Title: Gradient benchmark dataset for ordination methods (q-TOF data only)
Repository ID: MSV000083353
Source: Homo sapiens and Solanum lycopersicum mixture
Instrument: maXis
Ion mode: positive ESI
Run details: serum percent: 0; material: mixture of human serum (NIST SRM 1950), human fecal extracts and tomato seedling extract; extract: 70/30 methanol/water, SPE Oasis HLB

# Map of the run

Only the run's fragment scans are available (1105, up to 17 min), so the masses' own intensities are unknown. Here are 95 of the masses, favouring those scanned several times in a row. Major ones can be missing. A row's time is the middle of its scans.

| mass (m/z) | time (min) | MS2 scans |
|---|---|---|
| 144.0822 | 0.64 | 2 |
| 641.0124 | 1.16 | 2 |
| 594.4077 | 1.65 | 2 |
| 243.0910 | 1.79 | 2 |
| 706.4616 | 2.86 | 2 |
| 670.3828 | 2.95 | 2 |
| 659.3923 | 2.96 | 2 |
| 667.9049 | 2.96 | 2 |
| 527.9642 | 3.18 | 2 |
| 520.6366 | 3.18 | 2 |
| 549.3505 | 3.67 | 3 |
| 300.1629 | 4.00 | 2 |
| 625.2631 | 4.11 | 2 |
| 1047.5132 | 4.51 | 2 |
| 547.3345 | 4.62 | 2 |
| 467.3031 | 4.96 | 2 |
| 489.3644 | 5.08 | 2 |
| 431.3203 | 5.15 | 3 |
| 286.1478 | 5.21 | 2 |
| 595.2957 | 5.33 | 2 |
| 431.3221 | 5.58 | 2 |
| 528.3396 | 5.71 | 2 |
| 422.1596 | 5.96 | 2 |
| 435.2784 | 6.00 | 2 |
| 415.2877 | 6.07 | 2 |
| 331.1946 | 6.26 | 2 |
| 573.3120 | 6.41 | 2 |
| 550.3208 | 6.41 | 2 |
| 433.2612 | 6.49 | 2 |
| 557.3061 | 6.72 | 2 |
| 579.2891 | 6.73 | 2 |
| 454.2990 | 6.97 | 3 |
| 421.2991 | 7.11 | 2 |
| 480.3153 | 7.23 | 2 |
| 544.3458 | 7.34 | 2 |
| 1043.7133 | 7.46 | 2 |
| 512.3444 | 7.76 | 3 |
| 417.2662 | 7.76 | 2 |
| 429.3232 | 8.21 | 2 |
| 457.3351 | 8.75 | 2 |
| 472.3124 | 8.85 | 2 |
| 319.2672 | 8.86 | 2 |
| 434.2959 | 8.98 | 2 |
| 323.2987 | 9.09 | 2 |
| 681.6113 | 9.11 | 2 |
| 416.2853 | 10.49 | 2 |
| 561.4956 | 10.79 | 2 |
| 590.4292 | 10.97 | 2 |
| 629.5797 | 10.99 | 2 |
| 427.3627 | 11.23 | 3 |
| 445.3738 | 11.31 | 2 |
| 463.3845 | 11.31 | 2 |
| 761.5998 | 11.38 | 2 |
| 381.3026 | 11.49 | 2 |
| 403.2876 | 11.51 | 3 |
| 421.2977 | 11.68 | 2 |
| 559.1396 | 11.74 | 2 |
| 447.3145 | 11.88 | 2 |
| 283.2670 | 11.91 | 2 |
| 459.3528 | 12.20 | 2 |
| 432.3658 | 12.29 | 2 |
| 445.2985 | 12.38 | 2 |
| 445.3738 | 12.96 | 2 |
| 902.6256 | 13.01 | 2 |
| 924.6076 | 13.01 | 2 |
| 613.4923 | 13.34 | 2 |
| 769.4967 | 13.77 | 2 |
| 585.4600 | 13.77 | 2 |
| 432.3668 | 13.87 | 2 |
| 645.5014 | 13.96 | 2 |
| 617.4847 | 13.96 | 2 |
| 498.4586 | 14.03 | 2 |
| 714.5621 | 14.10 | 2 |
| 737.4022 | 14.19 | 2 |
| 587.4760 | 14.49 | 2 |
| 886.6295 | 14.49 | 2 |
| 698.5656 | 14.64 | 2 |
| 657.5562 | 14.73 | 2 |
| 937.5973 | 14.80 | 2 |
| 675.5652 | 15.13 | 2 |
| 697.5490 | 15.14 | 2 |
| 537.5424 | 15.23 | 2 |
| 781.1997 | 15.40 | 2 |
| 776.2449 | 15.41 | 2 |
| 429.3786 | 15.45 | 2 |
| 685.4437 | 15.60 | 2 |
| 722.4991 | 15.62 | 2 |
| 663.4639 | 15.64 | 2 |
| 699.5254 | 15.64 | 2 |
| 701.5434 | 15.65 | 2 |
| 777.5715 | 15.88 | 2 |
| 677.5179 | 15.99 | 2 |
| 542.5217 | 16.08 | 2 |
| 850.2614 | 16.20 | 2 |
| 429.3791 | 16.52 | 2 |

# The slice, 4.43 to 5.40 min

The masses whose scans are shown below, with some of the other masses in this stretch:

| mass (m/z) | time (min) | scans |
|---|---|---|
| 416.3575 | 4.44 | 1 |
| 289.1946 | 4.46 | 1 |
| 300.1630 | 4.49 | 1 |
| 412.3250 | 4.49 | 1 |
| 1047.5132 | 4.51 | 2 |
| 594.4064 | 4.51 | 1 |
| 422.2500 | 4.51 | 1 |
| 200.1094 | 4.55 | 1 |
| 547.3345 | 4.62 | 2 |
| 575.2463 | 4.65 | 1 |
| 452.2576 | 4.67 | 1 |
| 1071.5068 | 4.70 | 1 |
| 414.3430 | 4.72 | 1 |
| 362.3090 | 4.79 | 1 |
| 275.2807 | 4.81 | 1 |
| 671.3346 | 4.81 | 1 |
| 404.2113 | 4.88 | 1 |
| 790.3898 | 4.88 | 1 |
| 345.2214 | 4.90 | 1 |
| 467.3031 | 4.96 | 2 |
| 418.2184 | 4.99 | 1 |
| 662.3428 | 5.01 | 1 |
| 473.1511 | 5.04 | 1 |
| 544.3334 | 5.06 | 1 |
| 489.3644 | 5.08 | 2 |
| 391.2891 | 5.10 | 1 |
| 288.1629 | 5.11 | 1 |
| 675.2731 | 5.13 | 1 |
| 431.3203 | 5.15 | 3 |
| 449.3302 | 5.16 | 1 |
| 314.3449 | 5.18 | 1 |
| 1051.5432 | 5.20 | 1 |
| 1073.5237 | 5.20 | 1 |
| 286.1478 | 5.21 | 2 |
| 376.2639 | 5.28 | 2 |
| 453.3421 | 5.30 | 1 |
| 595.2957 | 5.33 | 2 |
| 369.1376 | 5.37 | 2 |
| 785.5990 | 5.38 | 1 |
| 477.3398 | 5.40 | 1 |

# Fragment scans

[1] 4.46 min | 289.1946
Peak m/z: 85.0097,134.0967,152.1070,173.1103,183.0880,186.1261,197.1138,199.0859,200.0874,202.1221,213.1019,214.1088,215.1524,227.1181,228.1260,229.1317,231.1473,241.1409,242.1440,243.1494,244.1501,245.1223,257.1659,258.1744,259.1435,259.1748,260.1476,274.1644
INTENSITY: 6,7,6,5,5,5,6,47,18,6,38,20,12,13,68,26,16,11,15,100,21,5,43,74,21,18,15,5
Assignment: Likely formula C17H24N2O2 ([M+H]+, ion C17H25N2O2+). Confidence 0.73.
Peak assignments:
- 134.0967 C9H12N+
- 152.1070 C9H14NO+
- 186.1261 C13H16N+
- 202.1221 C13H16NO+
- 215.1524 C14H19N2+
- 227.1181 C14H15N2O+
- 231.1473 C14H19N2O+
- 243.1494 C15H19N2O+
- 257.1659 C16H21N2O+
- 259.1435 C15H19N2O2+

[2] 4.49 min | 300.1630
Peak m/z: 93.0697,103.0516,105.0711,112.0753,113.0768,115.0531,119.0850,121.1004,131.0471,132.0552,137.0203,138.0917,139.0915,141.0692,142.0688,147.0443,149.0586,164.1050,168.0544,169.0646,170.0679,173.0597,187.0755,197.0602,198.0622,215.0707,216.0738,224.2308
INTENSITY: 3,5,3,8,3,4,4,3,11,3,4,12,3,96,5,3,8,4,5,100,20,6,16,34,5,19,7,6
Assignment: [M+H]+ of C18H21NO3; best candidate, uncertain: O=C(C=CC=CC=Cc1ccc(O)c(O)c1)N1CCCCC1. Confidence 0.58.
Peak assignments:
- 112.0753 C6H10NO+
- 131.0471 C9H7O+
- 138.0917 C8H12NO+
- 141.0692 C11H9+
- 149.0586 C9H9O2+
- 164.1050 C10H14NO+
- 169.0646 C12H9O+
- 173.0597 C11H9O2+
- 187.0755 C12H11O2+
- 197.0602 C13H9O2+
- 215.0707 C13H11O3+
Structure candidates for C18H21NO3 [M+H]+, most likely first:
- O=C(C=CC=CC=Cc1ccc(O)c(O)c1)N1CCCCC1 (58%)
- something else (42%)

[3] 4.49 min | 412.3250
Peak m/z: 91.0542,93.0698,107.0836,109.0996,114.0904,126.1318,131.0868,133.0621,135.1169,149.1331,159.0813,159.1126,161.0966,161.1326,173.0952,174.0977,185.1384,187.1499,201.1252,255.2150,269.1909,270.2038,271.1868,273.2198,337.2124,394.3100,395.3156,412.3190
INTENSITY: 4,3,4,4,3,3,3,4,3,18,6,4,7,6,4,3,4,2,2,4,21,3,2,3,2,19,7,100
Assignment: Tentative composition C27H42NO2+. Confidence 0.77.
Peak assignments:
- 91.0542 C7H7+
- 93.0698 C7H9+
- 107.0836 C8H11+
- 109.0996 C8H13+
- 114.0904 C6H12NO+
- 131.0868 C10H11+
- 135.1169 C10H15+
- 149.1331 C11H17+
- 159.0813 C11H11O+
- 161.0966 C11H13O+
- 161.1326 C12H17+
- 173.0952 C12H13O+
- 187.1499 C14H19+
- 201.1252 C14H17O+
- 269.1909 C19H25O+
- 273.2198 C19H29O+
- 394.3100 C27H40NO+
- 412.3190 C27H42NO2+ precursor
Structure candidates for C27H41NO2 [M+H]+, most likely first:
- Veramine, CC1CCC2(NC1)OC1CC3C(=CCC4C3CC=C3CC(O)CCC34C)C1(C)C2C (8%)
- Solasodenone, CC1CCC2(NC1)OC1CC3C4CCC5=CC(=O)CCC5(C)C4CCC3(C)C1C2C (4%)
- something else (88%)

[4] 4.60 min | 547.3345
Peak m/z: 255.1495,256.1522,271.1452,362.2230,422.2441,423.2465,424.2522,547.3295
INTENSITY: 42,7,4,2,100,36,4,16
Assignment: Likely formula C32H42N4O4 ([M+H]+, ion C32H43N4O4+). Confidence 0.80. Class: Tetrapyrroles and derivatives.
Peak assignments:
- 255.1495 C16H19N2O+
- 547.3295 C32H43N4O4+ precursor

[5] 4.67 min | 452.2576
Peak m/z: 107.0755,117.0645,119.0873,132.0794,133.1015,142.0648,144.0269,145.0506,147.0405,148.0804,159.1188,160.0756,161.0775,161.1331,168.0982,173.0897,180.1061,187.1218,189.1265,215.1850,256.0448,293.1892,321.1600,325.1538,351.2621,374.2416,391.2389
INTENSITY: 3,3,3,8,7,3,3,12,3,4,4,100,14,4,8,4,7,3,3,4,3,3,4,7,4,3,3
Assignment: Tentative composition C26H34N3O4+. Confidence 0.81.
Peak assignments:
- 132.0794 C9H10N+
- 133.1015 C10H13+
- 145.0506 C6H9O4+
- 160.0756 C10H10NO+
- 161.1331 C12H17+
- 168.0982 C4H14N3O4+
- 325.1538 C19H21N2O3+

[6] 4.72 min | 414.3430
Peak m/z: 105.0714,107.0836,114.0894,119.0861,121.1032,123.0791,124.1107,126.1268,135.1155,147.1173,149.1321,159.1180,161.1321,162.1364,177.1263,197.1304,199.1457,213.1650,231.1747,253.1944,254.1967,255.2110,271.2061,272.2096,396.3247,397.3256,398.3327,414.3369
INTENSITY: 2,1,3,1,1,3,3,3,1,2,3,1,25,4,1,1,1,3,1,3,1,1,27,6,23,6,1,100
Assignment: [M+H]+ of C27H43NO2; best candidate, uncertain: Solasodine, CC1CCC2(NC1)OC1CC3C4CC=C5CC(O)CCC5(C)C4CCC3(C)C1C2C. Confidence 0.60. Class: Steroids and steroid derivatives.
Peak assignments:
- 105.0714 C8H9+
- 107.0836 C8H11+
- 114.0894 C6H12NO+
- 119.0861 C9H11+
- 123.0791 C8H11O+
- 124.1107 C8H14N+
- 126.1268 C8H16N+
- 147.1173 C11H15+
- 149.1321 C11H17+
- 159.1180 C12H15+
- 161.1321 C12H17+
- 177.1263 C12H17O+
- 213.1650 C16H21+
- 253.1944 C19H25+
- 255.2110 C19H27+
- 271.2061 C19H27O+
- 396.3247 C27H42NO+
- 414.3369 C27H44NO2+ precursor
Structure candidates for C27H43NO2 [M+H]+, most likely first:
- Solasodine, CC1CCC2(NC1)OC1CC3C4CC=C5CC(O)CCC5(C)C4CCC3(C)C1C2C (60%)
- CC1CCC2(NC1)OC1CC3C4CCC5CCC=C(O)C5(C)C4CCC3(C)C1C2C (6%)
- something else (34%)

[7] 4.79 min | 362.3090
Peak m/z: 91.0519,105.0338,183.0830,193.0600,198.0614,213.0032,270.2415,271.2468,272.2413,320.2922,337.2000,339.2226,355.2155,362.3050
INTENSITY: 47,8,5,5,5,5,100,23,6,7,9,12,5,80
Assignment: [M]+ of C23H40NO2; a weak lead is C[N+](C)(CCCCCCCCCCCCCC(=O)O)Cc1ccccc1 or something close to it. Confidence 0.57.
Peak assignments:
- 105.0338 C7H5O+
- 270.2415 C16H32NO2+
- 320.2922 C21H38NO+
- 362.3050 C23H40NO2+ precursor

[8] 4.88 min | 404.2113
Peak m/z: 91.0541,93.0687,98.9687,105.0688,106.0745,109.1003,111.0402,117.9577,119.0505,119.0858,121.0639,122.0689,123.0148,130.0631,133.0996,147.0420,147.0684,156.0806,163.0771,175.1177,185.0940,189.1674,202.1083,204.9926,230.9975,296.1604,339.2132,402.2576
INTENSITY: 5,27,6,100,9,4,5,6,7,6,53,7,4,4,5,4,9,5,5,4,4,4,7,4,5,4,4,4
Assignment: Tentative composition C23H26N5O2+. Confidence 0.62.
Peak assignments:
- 91.0541 C7H7+
- 93.0687 C7H9+
- 105.0688 C8H9+
- 119.0505 C8H7O+
- 119.0858 C9H11+
- 121.0639 C8H9O+
- 133.0996 C10H13+
- 156.0806 C11H10N+
- 163.0771 C10H11O2+
- 202.1083 C10H12N5+

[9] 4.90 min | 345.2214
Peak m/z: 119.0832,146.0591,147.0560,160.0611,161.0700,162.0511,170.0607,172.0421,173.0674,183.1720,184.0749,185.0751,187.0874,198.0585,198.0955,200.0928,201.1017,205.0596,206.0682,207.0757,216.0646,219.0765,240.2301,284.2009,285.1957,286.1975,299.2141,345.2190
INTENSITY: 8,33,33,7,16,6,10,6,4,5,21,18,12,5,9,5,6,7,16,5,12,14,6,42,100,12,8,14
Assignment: Likely formula C20H28N2O3 ([M+H]+, ion C20H29N2O3+). Confidence 0.83.
Peak assignments:
- 119.0832 C4H11N2O2+
- 146.0591 C9H8NO+
- 147.0560 C8H7N2O+
- 161.0700 C9H9N2O+
- 170.0607 C11H8NO+
- 183.1720 C12H23O+
- 184.0749 C12H10NO+
- 187.0874 C11H11N2O+
- 201.1017 C12H13N2O+
- 205.0596 C10H9N2O3+
- 207.0757 C10H11N2O3+
- 216.0646 C12H10NO3+
- 219.0765 C11H11N2O3+
- 284.2009 C19H26NO+
- 285.1957 C18H25N2O+
- 299.2141 C19H27N2O+
- 345.2190 C20H29N2O3+ precursor

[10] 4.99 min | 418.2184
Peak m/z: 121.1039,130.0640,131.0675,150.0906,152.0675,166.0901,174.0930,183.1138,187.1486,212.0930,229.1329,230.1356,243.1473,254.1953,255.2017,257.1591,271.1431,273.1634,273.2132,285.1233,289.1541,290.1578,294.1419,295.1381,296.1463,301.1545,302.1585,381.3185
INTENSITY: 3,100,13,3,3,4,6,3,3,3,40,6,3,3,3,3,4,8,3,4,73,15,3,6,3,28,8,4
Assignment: Likely formula C25H27N3O3 ([M+H]+, ion C25H28N3O3+). Confidence 0.86.
Peak assignments:
- 130.0640 C9H8N+
- 174.0930 C11H12NO+
- 229.1329 C14H17N2O+
- 271.1431 C16H19N2O2+
- 273.1634 C21H21+
- 285.1233 C16H17N2O3+
- 289.1541 C16H21N2O3+
- 301.1545 C17H21N2O3+

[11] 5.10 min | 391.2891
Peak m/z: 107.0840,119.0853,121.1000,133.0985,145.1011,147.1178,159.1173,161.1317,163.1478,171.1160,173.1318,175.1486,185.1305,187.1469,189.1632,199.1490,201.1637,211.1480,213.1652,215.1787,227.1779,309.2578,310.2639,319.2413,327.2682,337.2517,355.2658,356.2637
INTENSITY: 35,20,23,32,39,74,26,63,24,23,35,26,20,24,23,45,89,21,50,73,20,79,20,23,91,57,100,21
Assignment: Likely formula C24H38O4 ([M+H]+, ion C24H39O4+). Confidence 0.83. Class: Steroids and steroid derivatives.
Peak assignments:
- 107.0840 C8H11+
- 119.0853 C9H11+
- 121.1000 C9H13+
- 145.1011 C11H13+
- 147.1178 C11H15+
- 159.1173 C12H15+
- 161.1317 C12H17+
- 163.1478 C12H19+
- 171.1160 C13H15+
- 173.1318 C13H17+
- 175.1486 C13H19+
- 185.1305 C14H17+
- 187.1469 C14H19+
- 189.1632 C14H21+
- 199.1490 C15H19+
- 201.1637 C15H21+
- 211.1480 C16H19+
- 213.1652 C16H21+
- 215.1787 C16H23+
- 227.1779 C17H23+
- 309.2578 C23H33+
- 319.2413 C24H31+
- 327.2682 C23H35O+
- 337.2517 C24H33O+
- 355.2658 C24H35O2+

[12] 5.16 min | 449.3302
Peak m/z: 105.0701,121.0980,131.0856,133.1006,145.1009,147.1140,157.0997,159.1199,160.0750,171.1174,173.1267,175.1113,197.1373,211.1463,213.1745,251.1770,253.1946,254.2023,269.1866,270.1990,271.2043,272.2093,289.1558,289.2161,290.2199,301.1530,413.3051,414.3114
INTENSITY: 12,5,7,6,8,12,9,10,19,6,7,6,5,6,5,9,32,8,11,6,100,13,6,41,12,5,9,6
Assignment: Ion formula C27H45O5+; adduct and structure open. This scan alone may not settle the call. Confidence 0.91.
Peak assignments:
- 105.0701 C8H9+
- 131.0856 C10H11+
- 133.1006 C10H13+
- 145.1009 C11H13+
- 157.0997 C12H13+
- 171.1174 C13H15+
- 175.1113 C12H15O+
- 211.1463 C16H19+
- 271.2043 C19H27O+
- 289.2161 C19H29O2+
- 413.3051 C27H41O3+
Structure candidates for C27H44O5 [M+H]+, most likely first:
- Paniculogenin, CC1COC2(OC3CC4C5CC(O)C6CC(O)CCC6(C)C5CCC4(C)C3C2C)C(O)C1 (17%)
- CC1C2C(CC3C4CCC5CC(O)CC(O)C5(C)C4CCC32C)OC12CCC(C)(O)CO2 (9%)
- Asperagenin, CC1C2C(CC3C4CC(O)C5CC(O)CCC5(C)C4CCC32C)OC12CCC(C)(O)CO2 (3%)
- something else (71%)

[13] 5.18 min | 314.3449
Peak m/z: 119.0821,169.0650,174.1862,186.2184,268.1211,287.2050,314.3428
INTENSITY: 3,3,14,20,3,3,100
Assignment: Tentative composition C20H44NO+. This scan alone may not settle the call.

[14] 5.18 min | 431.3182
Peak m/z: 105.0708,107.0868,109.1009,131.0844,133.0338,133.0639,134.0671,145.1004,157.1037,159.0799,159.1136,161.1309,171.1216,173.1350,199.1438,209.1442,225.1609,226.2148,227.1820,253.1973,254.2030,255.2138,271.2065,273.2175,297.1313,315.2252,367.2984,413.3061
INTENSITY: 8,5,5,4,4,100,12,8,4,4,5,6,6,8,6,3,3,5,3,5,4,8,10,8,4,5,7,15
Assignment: Tentative composition C27H43O4+. Confidence 0.54.
Peak assignments:
- 105.0708 C8H9+
- 107.0868 C8H11+
- 109.1009 C8H13+
- 133.0639 C9H9O+
- 145.1004 C11H13+
- 161.1309 C12H17+
- 253.1973 C19H25+
- 271.2065 C19H27O+
- 367.2984 C26H39O+
- 413.3061 C27H41O3+

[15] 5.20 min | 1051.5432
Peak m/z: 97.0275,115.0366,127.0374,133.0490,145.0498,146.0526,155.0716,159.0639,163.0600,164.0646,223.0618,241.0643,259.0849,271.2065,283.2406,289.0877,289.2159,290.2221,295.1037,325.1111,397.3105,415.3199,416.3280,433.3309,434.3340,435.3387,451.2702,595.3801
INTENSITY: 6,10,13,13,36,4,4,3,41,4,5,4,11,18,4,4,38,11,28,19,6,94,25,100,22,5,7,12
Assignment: [M+H]+ of C50H82O23; a weak lead is Gitonin, CC1CCC2(OC1)OC1CC3C4CCC5CC(OC6OC(CO)C(OC7OC(CO)C(O)C(OC8OCC(O)C(O)C8O)C7OC7OC(CO)C(O)C(O)C7O)C(O)C6O)C(O)CC5(C)C4CCC3(C)C1C2C or something close to it. Confidence 0.52. Class: Steroids and steroid derivatives.
Peak assignments:
- 97.0275 C5H5O2+
- 127.0374 C6H7O3+
- 133.0490 C5H9O4+
- 145.0498 C6H9O4+
- 155.0716 C8H11O3+
- 163.0600 C6H11O5+
- 223.0618 C11H11O5+
- 271.2065 C19H27O+
- 289.2159 C19H29O2+
- 295.1037 C11H19O9+
- 325.1111 C12H21O10+
- 397.3105 C27H41O2+
- 415.3199 C27H43O3+
- 433.3309 C27H45O4+
- 451.2702 C25H39O7+
- 595.3801 C33H55O9+
Structure candidates for C50H82O23 [M+H]+, most likely first:
- Gitonin, CC1CCC2(OC1)OC1CC3C4CCC5CC(OC6OC(CO)C(OC7OC(CO)C(O)C(OC8OCC(O)C(O)C8O)C7OC7OC(CO)C(O)C(O)C7O)C(O)C6O)C(O)CC5(C)C4CCC3(C)C1C2C (12%)
- something else (88%)

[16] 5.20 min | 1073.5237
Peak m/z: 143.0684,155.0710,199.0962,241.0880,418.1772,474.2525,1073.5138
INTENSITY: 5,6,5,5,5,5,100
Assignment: Comes out with scan 15, and the two masses fit one molecule, C50H82O23, as [M+H]+ there and [M+Na]+ here. [M+Na]+ of C50H82O23; a weak lead is Gitonin, CC1CCC2(OC1)OC1CC3C4CCC5CC(OC6OC(CO)C(OC7OC(CO)C(O)C(OC8OCC(O)C(O)C8O)C7OC7OC(CO)C(O)C(O)C7O)C(O)C6O)C(O)CC5(C)C4CCC3(C)C1C2C or something close to it. Confidence 0.51. Class: Steroids and steroid derivatives. Another ion of the same compound would help confirm this.
Peak assignments:
- 155.0710 C8H11O3+
- 241.0880 C15H13O3+
- 1073.5138 C50H82NaO23+ precursor

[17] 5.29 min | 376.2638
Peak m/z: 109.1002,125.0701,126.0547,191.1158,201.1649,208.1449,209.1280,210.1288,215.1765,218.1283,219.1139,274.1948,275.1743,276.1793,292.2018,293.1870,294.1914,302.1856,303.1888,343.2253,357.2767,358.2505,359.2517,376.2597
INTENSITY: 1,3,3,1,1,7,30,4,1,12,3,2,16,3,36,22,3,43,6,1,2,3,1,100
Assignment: [M+H]+ of C21H33N3O3; a weak lead is CC(C)(C)C(=O)Nc1cc(NC(=O)C(C)(C)C)cc(NC(=O)C(C)(C)C)c1 or something close to it. Confidence 0.52. Class: Benzene and substituted derivatives.
Peak assignments:
- 125.0701 C6H9N2O+
- 126.0547 C6H8NO2+
- 208.1449 C11H18N3O+
- 209.1280 C11H17N2O2+
- 218.1283 C12H16N3O+
- 219.1139 C12H15N2O2+
- 275.1743 C16H23N2O2+
- 292.2018 C16H26N3O2+
- 302.1856 C17H24N3O2+
- 358.2505 C21H32N3O2+
- 376.2597 C21H34N3O3+ precursor
Structure candidates for C21H33N3O3 [M+H]+, most likely first:
- CC(C)(C)C(=O)Nc1cc(NC(=O)C(C)(C)C)cc(NC(=O)C(C)(C)C)c1 (41%)
- something else (59%)

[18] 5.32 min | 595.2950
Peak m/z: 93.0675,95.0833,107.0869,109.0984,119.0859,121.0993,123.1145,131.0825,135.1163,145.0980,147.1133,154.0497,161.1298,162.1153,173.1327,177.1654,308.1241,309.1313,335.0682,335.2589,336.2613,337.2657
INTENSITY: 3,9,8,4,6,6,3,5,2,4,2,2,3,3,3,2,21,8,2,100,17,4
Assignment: A weak lead: LPI 18:3, C27H47O12P, [M+H]+. Confidence 0.60.
Peak assignments:
- 107.0869 C8H11+
- 119.0859 C9H11+
- 121.0993 C9H13+
- 309.1313 C16H21O6+
- 335.2589 C21H35O3+

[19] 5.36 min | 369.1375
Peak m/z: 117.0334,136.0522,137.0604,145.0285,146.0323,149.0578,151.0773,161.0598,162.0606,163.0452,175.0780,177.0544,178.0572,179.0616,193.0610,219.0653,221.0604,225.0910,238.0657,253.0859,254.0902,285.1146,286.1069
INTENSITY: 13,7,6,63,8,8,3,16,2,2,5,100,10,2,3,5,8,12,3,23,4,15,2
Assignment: [M+H]+ of C21H20O6, probably curcumin, COc1cc(C=CC(=O)CC(=O)C=Cc2ccc(O)c(OC)c2)ccc1O. This scan alone may not settle the call. Confidence 0.71.
Peak assignments:
- 117.0334 C8H5O+
- 137.0604 C8H9O2+
- 145.0285 C9H5O2+
- 149.0578 C9H9O2+ (*C=Cc1ccc(O)c(OC)c1)
- 161.0598 C10H9O2+
- 177.0544 C10H9O3+ feruloyl acylium
- 219.0653 C12H11O4+ (*C(=O)CC(=O)C=Cc1ccc(O)c(OC)c1)
- 221.0604 C15H9O2+
- 225.0910 C15H13O2+
- 253.0859 C16H13O3+
- 285.1146 C17H17O4+
Structure candidates for C21H20O6 [M+H]+, most likely first:
- curcumin, COc1cc(C=CC(=O)CC(=O)C=Cc2ccc(O)c(OC)c2)ccc1O (71%)
- something else (29%)

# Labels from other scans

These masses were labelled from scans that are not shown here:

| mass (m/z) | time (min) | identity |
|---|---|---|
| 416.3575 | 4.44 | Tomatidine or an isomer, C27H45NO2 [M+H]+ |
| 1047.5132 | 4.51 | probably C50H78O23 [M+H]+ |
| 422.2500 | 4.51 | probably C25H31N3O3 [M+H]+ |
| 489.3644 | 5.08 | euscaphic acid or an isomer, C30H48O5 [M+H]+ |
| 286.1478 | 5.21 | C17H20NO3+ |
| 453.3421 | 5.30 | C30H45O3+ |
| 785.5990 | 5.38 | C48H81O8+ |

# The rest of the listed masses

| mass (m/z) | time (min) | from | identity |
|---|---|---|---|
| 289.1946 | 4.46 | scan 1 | probably C17H24N2O2 [M+H]+ |
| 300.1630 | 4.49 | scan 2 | tentatively O=C(C=CC=CC=Cc1ccc(O)c(O)c1)N1CCCCC1, C18H21NO3 [M+H]+ |
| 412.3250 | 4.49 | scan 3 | tentatively C27H42NO2+ |
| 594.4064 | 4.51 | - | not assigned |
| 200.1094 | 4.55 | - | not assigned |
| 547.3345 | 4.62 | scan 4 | probably C32H42N4O4 [M+H]+ |
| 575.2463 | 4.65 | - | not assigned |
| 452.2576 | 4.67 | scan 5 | tentatively C26H34N3O4+ |
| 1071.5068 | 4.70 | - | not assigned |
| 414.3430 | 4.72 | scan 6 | tentatively Solasodine, C27H43NO2 [M+H]+ |
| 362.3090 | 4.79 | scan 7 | tentatively C[N+](C)(CCCCCCCCCCCCCC(=O)O)Cc1ccccc1 or an isomer, C23H40NO2 [M]+ |
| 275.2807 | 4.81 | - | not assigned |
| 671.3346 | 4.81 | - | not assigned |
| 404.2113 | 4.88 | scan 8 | tentatively C23H26N5O2+ |
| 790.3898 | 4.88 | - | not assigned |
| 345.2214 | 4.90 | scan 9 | probably C20H28N2O3 [M+H]+ |
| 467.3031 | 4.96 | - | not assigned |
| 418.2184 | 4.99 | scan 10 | probably C25H27N3O3 [M+H]+ |
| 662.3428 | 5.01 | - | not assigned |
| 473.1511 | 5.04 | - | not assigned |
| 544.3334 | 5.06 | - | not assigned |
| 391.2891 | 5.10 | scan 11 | probably C24H38O4 [M+H]+ |
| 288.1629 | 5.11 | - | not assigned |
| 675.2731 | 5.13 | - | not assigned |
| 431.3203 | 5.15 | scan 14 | tentatively C27H43O4+ |
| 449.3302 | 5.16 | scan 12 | probably C27H45O5+ |
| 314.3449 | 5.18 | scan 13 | tentatively C20H44NO+ |
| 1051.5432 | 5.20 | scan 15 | tentatively Gitonin or an isomer, C50H82O23 [M+H]+ |
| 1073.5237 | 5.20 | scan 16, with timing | probably [M+Na]+ of the molecule that gives 1051.5432 (tentatively Gitonin or an isomer) |
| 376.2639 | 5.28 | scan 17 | tentatively CC(C)(C)C(=O)Nc1cc(NC(=O)C(C)(C)C)cc(NC(=O)C(C)(C)C)c1 or an isomer, C21H33N3O3 [M+H]+, usually a lab contaminant |
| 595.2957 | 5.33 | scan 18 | tentatively LPI 18:3, C27H47O12P [M+H]+ |
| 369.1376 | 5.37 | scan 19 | likely curcumin, C21H20O6 [M+H]+ |
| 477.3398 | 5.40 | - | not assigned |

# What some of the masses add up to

- At 5.20 min, 2 masses probably come from one molecule, tentatively Gitonin or an isomer (C50H82O23): 1051.5432 [M+H]+ and 1073.5237 [M+Na]+.